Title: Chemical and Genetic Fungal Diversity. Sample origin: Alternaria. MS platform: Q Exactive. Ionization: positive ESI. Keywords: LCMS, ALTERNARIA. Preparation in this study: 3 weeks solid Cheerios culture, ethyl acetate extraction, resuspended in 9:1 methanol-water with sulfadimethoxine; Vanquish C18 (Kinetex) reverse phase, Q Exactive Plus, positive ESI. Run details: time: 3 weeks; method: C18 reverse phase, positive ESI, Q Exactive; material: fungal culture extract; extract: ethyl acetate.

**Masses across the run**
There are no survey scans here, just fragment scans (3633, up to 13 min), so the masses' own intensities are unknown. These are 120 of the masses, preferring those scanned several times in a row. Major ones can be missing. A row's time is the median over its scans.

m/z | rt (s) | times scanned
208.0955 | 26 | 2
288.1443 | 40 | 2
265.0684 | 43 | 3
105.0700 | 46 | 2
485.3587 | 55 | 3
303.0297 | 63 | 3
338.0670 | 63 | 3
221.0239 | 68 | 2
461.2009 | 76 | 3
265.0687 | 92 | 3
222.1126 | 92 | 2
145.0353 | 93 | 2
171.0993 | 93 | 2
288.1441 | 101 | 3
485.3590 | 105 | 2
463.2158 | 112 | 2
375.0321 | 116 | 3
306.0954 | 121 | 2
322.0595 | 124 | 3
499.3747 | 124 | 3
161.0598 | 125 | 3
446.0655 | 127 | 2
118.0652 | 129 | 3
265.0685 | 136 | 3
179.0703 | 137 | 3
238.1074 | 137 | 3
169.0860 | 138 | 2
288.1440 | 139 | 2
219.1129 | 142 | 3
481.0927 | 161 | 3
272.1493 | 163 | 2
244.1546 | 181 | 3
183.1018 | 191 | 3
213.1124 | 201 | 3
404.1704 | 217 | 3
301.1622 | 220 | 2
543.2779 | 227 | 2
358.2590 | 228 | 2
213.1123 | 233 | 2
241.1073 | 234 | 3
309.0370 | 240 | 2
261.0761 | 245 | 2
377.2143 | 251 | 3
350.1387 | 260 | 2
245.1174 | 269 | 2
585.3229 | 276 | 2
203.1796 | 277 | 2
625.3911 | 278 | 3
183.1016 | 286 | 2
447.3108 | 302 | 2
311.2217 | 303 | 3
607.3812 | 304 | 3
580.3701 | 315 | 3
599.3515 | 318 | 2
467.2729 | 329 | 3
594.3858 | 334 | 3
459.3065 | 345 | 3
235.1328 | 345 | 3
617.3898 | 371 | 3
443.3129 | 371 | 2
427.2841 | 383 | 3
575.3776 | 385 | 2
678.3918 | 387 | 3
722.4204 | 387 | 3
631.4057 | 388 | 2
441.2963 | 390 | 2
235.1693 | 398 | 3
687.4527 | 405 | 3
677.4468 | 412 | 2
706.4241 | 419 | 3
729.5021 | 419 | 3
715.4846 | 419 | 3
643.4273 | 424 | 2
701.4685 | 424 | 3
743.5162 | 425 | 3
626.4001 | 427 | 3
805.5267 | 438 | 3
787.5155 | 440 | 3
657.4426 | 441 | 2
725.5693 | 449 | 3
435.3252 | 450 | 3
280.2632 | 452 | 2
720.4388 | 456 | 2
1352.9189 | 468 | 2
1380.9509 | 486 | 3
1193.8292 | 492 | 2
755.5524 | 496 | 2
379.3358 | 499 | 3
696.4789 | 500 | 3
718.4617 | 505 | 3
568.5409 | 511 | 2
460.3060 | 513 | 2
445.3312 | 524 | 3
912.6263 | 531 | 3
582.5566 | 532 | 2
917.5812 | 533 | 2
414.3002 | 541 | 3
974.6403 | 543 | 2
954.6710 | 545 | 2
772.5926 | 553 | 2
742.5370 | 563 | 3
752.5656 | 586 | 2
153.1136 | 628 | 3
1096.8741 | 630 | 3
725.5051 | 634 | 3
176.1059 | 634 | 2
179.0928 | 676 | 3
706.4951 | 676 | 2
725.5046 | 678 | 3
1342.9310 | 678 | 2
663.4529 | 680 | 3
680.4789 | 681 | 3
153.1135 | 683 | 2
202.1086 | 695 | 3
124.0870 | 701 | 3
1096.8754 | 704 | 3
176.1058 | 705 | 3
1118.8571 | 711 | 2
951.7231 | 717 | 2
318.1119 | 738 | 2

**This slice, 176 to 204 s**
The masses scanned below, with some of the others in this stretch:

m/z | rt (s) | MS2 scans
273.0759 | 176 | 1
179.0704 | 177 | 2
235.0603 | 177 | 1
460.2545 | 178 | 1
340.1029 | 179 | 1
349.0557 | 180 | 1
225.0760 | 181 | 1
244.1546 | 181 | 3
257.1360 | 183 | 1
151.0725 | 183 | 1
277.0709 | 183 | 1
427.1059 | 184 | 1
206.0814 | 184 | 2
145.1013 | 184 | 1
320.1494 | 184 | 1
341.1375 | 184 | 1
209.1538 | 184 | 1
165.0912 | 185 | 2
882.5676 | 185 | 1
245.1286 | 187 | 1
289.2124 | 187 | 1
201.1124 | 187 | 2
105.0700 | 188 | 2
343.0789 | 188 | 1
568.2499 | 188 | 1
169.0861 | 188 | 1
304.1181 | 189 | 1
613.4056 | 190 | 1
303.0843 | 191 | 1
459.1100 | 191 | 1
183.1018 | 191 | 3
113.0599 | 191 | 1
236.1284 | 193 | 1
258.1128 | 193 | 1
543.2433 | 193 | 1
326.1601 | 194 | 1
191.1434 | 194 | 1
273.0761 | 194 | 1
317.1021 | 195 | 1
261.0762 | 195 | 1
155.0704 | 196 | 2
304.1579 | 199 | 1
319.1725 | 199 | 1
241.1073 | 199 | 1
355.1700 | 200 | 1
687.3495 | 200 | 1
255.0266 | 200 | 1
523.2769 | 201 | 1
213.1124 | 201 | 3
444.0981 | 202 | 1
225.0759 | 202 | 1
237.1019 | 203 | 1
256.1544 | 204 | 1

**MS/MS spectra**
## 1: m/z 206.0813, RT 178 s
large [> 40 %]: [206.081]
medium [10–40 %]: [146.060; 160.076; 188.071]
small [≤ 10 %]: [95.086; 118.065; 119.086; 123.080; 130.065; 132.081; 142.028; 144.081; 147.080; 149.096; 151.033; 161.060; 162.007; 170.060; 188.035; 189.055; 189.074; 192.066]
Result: Formula C11H11NO3, ion [M+H]+. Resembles Indolelactic acid (OC(=O)C(O)Cc1c[nH]c2ccccc12) but not peak for peak; possibly an isomer.
Annotated peaks: 118.065 = C8H8N+ | 130.065 = C9H8N+ | 132.081 = C9H10N+ | 144.081 = C10H10N+ | 146.060 = C9H8NO+ | 160.076 = C10H10NO+ | 170.060 = C11H8NO+ | 188.071 = C11H10NO2+ | 206.081 = C11H12NO3+ precursor

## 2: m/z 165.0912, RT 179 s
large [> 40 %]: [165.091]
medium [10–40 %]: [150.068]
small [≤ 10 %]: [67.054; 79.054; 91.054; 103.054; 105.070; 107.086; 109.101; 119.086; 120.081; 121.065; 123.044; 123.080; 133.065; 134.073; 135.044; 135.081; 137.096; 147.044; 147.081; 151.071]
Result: Formula only (level 4): ion C10H13O2+; adduct uncertain.
Annotated peaks: 67.054 = C5H7+ | 79.054 = C6H7+ | 91.054 = C7H7+ | 103.054 = C8H7+ | 105.070 = C8H9+ | 107.086 = C8H11+ | 109.101 = C8H13+ | 119.086 = C9H11+ | 121.065 = C8H9O+ | 123.044 = C7H7O2+ | 123.080 = C8H11O+ | 133.065 = C9H9O+ | 134.073 = C9H10O+• | 135.044 = C8H7O2+ | 135.081 = C9H11O+ | 137.096 = C9H13O+ | 147.081 = C10H11O+ | 150.068 = C9H10O2+• | 165.091 = C10H13O2+ precursor

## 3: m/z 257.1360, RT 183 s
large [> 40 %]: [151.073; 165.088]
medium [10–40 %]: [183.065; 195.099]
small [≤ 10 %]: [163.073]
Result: Ion formula probably C9H17N6O3+. Confidence 0.64.
Ranked candidates for C9H16N6O3 [M+H]+: 0.11 COCNc1nc(NCC=O)nc(NCOC)n1 | 0.05 N-[4,6-bis(methoxymethylamino)-1,3,5-triazin-2-yl]acetamide, COCNc1nc(NCOC)nc(NC(C)=O)n1 | 0.84 something else
Annotated peaks: 163.073 = C6H7N6+ | 165.088 = C6H9N6+ | 195.099 = C7H11N6O+

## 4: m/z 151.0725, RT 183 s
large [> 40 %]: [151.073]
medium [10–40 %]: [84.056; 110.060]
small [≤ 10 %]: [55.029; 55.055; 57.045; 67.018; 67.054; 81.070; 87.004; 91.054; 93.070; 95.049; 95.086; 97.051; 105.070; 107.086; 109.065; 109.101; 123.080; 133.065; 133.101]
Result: Small ions: 110.060 C6H8NO+, 109.065 C7H9O+, 97.051 C3H5N4+, 95.086 C7H11+, 95.049 C6H7O+, 84.056 C3H6N3+, 81.070 C6H9+, 67.054 C5H7+, 57.045 C2H5N2+, 55.055 C4H7+.

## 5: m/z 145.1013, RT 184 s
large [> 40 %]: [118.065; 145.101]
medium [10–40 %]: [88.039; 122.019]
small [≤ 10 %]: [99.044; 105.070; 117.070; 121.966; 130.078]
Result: The ion is C11H13+. This scan alone may not settle the call. Some main peaks are unassigned, so the spectrum may be mixed.

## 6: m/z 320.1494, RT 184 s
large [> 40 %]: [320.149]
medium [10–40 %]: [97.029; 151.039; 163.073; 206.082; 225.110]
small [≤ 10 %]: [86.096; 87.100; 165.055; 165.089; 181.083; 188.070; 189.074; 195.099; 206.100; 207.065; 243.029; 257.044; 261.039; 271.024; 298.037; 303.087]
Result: Ion formula probably C17H22NO5+.

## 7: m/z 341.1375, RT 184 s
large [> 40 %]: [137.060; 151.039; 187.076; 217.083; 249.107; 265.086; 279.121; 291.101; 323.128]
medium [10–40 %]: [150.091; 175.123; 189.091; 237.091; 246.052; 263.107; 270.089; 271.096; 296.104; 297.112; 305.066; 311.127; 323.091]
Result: The ion is C20H21O5+. Confidence 0.98.
Ranked candidates for C20H22O6 [M+H-H2O]+: 0.20 pinoresinol, COc1cc(C2OCC3C(c4ccc(O)c(OC)c4)OCC23)ccc1O | 0.80 something else
Annotated peaks: 137.060 = C8H9O2+ | 151.039 = C8H7O3+ | 187.076 = C12H11O2+ | 189.091 = C12H13O2+ | 237.091 = C16H13O2+ | 246.052 = C13H10O5+• | 263.107 = C18H15O2+ | 265.086 = C17H13O3+ | 270.089 = C16H14O4+• | 271.096 = C16H15O4+ | 291.101 = C19H15O3+ | 296.104 = C18H16O4+• | 297.112 = C18H17O4+ | 311.127 = C19H19O4+ | 323.128 = C20H19O4+

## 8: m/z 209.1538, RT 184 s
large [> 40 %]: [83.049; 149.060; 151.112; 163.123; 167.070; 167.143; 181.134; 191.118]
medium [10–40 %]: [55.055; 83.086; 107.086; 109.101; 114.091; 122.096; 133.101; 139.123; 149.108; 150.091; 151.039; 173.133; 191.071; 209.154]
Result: Ion formula probably C13H21O2+.

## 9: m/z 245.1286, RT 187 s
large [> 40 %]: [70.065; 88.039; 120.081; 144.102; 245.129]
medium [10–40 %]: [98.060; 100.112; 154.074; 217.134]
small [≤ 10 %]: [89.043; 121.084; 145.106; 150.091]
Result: [M+H]+ of C14H16N2O2; probably cyclo(L-Phe-D-Pro), O=C1NC(Cc2ccccc2)C(=O)N2CCCC12 or a near isomer. Confidence 0.87.
Annotated peaks: 70.065 = C4H8N+ | 88.039 = C3H6NO2+ | 98.060 = C5H8NO+ | 120.081 = C8H10N+ | 150.091 = C9H12NO+ | 154.074 = C7H10N2O2+• | 217.134 = C13H17N2O+ | 245.129 = C14H17N2O2+ precursor

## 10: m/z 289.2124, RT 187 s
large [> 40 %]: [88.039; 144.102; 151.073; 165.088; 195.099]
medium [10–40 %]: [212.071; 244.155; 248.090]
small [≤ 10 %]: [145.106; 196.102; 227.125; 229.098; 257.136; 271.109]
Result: Mass differences fit C2H7N to 244.155. Small ions: 144.102 C7H14NO2+, 88.039 C3H6NO2+.

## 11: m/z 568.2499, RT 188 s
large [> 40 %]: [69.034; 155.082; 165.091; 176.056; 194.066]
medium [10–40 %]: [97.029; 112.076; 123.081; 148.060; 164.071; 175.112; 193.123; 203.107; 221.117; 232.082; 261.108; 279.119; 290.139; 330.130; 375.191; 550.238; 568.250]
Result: Ion formula probably C26H38N3O11+. Confidence 0.63.
Annotated peaks: 69.034 = C4H5O+ | 97.029 = C5H5O2+ | 112.076 = C6H10NO+ | 123.081 = C8H11O+ | 148.060 = C5H10NO4+ | 155.082 = C7H11N2O2+ | 164.071 = C9H10NO2+ | 165.091 = C10H13O2+ | 175.112 = C12H15O+ | 176.056 = C6H10NO5+ | 193.123 = C12H17O2+ | 194.066 = C6H12NO6+ | 203.107 = C13H15O2+ | 221.117 = C13H17O3+ | 232.082 = C9H14NO6+ | 261.108 = C10H17N2O6+ | 279.119 = C10H19N2O7+ | 290.139 = C16H20NO4+ | 330.130 = C13H20N3O7+ | 375.191 = C20H27N2O5+ | 550.238 = C26H36N3O10+ | 568.250 = C26H38N3O11+ precursor

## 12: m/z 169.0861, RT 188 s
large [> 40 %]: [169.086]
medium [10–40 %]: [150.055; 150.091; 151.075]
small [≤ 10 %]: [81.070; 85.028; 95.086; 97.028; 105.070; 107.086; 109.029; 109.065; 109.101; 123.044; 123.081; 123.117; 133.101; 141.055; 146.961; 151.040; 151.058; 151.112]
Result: The ion is C9H13O3+.

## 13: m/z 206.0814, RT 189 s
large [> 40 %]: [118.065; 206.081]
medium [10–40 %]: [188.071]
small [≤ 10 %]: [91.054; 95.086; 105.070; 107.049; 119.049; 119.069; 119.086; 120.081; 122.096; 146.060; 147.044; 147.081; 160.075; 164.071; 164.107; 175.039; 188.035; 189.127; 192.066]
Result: The ion is C11H12NO3+. Confidence 1.00.
Annotated peaks: 91.054 = C7H7+ | 105.070 = C8H9+ | 107.049 = C7H7O+ | 118.065 = C8H8N+ | 119.049 = C8H7O+ | 119.086 = C9H11+ | 120.081 = C8H10N+ | 122.096 = C8H12N+ | 146.060 = C9H8NO+ | 147.044 = C9H7O2+ | 147.081 = C10H11O+ | 160.075 = C10H10NO+ | 164.071 = C9H10NO2+ | 175.039 = C10H7O3+ | 188.071 = C11H10NO2+ | 192.066 = C10H10NO3+ | 206.081 = C11H12NO3+ precursor

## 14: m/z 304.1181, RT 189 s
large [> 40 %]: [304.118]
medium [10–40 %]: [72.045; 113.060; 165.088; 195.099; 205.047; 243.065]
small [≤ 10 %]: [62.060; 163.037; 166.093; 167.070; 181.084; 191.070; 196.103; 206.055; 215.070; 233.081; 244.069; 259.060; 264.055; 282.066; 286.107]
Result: Ion formula probably C16H18NO5+. Confidence 0.63.
Annotated peaks: 62.060 = C2H8NO+ | 72.045 = C3H6NO+ | 113.060 = C6H9O2+ | 167.070 = C9H11O3+ | 191.070 = C11H11O3+ | 215.070 = C13H11O3+ | 233.081 = C13H13O4+ | 243.065 = C14H11O4+ | 259.060 = C14H11O5+ | 286.107 = C16H16NO4+ | 304.118 = C16H18NO5+ precursor

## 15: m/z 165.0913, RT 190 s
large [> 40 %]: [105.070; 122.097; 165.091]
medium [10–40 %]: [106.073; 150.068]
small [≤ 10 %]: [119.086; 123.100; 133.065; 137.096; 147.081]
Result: The ion is C10H13O2+. Confidence 0.99.
Annotated peaks: 105.070 = C8H9+ | 119.086 = C9H11+ | 133.065 = C9H9O+ | 137.096 = C9H13O+ | 147.081 = C10H11O+ | 150.068 = C9H10O2+• | 165.091 = C10H13O2+ precursor

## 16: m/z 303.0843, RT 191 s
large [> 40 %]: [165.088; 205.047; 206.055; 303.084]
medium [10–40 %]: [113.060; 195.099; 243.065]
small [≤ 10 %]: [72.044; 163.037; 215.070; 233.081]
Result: Ion C14H16NaO6+, likely [M+Na]+ of C14H16O6; structure open. Confidence 0.93.
Annotated peaks: 113.060 = C6H9O2+ | 163.037 = C7H8NaO3+ | 205.047 = C9H10NaO4+ | 206.055 = C9H11NaO4+• | 215.070 = C13H11O3+ | 233.081 = C13H13O4+ | 243.065 = C14H11O4+ | 303.084 = C14H16NaO6+ precursor

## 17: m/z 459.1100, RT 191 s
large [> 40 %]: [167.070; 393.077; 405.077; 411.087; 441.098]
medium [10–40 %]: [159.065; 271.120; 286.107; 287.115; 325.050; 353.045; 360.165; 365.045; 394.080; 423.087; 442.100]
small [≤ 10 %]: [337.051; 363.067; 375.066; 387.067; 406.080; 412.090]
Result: Small ions: 159.065 C7H11O4+. Ranked ion formulas (unconfirmed): C15H27N2O10S2+, score 0.21.

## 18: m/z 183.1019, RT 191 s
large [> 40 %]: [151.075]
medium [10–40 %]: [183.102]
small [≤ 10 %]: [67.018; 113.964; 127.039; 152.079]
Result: The ion is C10H15O3+. Confidence 1.00.
Annotated peaks: 67.018 = C4H3O+ | 127.039 = C6H7O3+ | 151.075 = C9H11O2+ | 183.102 = C10H15O3+ precursor

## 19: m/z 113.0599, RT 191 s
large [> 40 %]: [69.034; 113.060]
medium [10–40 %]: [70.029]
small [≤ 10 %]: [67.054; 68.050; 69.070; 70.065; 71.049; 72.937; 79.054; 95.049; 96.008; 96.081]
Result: The ion is C6H9O2+. Confidence 1.00.
Ranked candidates for C6H10O3 [M+H-H2O]+: 0.14 (Hydroxyethyl)methacrylate, C=C(C)C(=O)OCCO | 0.86 something else
Annotated peaks: 67.054 = C5H7+ | 69.034 = C4H5O+ | 69.070 = C5H9+ | 71.049 = C4H7O+ | 95.049 = C6H7O+ | 113.060 = C6H9O2+ precursor

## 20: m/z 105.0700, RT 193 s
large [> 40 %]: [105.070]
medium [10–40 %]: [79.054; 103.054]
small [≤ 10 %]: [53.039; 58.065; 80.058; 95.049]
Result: The ion is C8H9+. Confidence 1.00.
Annotated peaks: 53.039 = C4H5+ | 79.054 = C6H7+ | 105.070 = C8H9+ precursor

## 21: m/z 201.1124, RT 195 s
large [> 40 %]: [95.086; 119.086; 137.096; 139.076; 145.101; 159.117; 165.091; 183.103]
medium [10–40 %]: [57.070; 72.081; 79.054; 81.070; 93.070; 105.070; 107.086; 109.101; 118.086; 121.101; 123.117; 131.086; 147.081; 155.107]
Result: Ion C10H17O4+, likely [M+H]+ of C10H16O4; structure open. Confidence 0.91.
Annotated peaks: 57.070 = C4H9+ | 79.054 = C6H7+ | 81.070 = C6H9+ | 93.070 = C7H9+ | 95.086 = C7H11+ | 105.070 = C8H9+ | 107.086 = C8H11+ | 109.101 = C8H13+ | 119.086 = C9H11+ | 121.101 = C9H13+ | 123.117 = C9H15+ | 137.096 = C9H13O+ | 139.076 = C8H11O2+ | 147.081 = C10H11O+ | 155.107 = C9H15O2+ | 165.091 = C10H13O2+

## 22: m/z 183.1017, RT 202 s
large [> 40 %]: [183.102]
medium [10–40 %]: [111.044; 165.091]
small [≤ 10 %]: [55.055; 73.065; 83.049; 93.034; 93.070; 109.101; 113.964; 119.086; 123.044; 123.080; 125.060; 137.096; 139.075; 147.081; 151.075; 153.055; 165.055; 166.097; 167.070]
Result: The ion is C10H15O3+. Confidence 1.00.
Annotated peaks: 55.055 = C4H7+ | 73.065 = C4H9O+ | 83.049 = C5H7O+ | 93.034 = C6H5O+ | 93.070 = C7H9+ | 109.101 = C8H13+ | 111.044 = C6H7O2+ | 119.086 = C9H11+ | 123.044 = C7H7O2+ | 123.080 = C8H11O+ | 125.060 = C7H9O2+ | 137.096 = C9H13O+ | 139.075 = C8H11O2+ | 147.081 = C10H11O+ | 151.075 = C9H11O2+ | 153.055 = C8H9O3+ | 165.091 = C10H13O2+ | 167.070 = C9H11O3+ | 183.102 = C10H15O3+ precursor

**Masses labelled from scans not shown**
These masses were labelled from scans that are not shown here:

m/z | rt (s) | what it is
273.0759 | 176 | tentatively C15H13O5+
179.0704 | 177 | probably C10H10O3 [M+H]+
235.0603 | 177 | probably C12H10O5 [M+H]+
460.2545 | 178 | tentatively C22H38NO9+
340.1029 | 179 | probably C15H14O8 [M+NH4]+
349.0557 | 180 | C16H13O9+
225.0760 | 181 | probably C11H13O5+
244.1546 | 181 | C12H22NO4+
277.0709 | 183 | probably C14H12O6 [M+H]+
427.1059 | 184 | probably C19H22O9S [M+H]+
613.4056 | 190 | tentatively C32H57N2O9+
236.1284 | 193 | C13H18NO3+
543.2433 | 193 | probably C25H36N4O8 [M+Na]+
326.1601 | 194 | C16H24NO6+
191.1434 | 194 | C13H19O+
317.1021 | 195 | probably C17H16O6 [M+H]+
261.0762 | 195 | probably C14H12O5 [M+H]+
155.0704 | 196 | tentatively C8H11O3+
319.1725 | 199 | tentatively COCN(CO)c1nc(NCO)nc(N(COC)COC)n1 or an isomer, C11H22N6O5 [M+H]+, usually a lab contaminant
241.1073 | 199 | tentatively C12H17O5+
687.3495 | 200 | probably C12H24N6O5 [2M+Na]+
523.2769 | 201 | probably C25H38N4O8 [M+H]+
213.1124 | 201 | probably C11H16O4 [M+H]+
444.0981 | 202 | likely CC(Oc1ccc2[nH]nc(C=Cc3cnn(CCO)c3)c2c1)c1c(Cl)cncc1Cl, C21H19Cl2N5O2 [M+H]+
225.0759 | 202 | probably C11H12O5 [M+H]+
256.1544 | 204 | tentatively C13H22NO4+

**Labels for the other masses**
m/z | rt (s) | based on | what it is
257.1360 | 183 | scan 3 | tentatively C9H17N6O3+
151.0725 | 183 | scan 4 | unlabelled
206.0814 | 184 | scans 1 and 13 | tentatively Indolelactic acid or an isomer, C11H11NO3 [M+H]+
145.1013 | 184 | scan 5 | probably C11H13+ (the spectrum may be mixed)
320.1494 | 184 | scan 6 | tentatively C17H22NO5+
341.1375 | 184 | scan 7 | C20H21O5+
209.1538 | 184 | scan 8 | tentatively C13H21O2+
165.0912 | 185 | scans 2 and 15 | C10H13O2+
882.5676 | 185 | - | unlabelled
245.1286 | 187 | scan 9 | likely cyclo(L-Phe-D-Pro) or an isomer, C14H16N2O2 [M+H]+
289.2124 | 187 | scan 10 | unlabelled
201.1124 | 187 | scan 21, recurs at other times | probably C10H16O4 [M+H]+ (perhaps background, or a peak's tail)
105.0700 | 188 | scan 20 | C8H9+
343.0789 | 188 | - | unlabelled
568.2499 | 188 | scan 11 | tentatively C26H38N3O11+
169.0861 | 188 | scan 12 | probably C9H13O3+
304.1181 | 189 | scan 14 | tentatively C16H18NO5+
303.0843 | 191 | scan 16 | probably C14H16O6 [M+Na]+
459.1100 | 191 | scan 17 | unlabelled
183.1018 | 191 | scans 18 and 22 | C10H15O3+
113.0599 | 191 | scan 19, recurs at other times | C6H9O2+ (perhaps background, or a peak's tail)
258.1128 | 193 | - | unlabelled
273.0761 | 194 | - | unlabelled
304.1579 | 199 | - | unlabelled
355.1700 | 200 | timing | probably [M+Na]+ of the molecule that gives 687.3495 (C12H24N6O5)
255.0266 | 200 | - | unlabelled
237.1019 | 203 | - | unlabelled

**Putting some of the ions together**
- At 200 s, 2 masses probably come from one molecule, C12H24N6O5: 687.3495 [2M+Na]+ and 355.1700 [M+Na]+.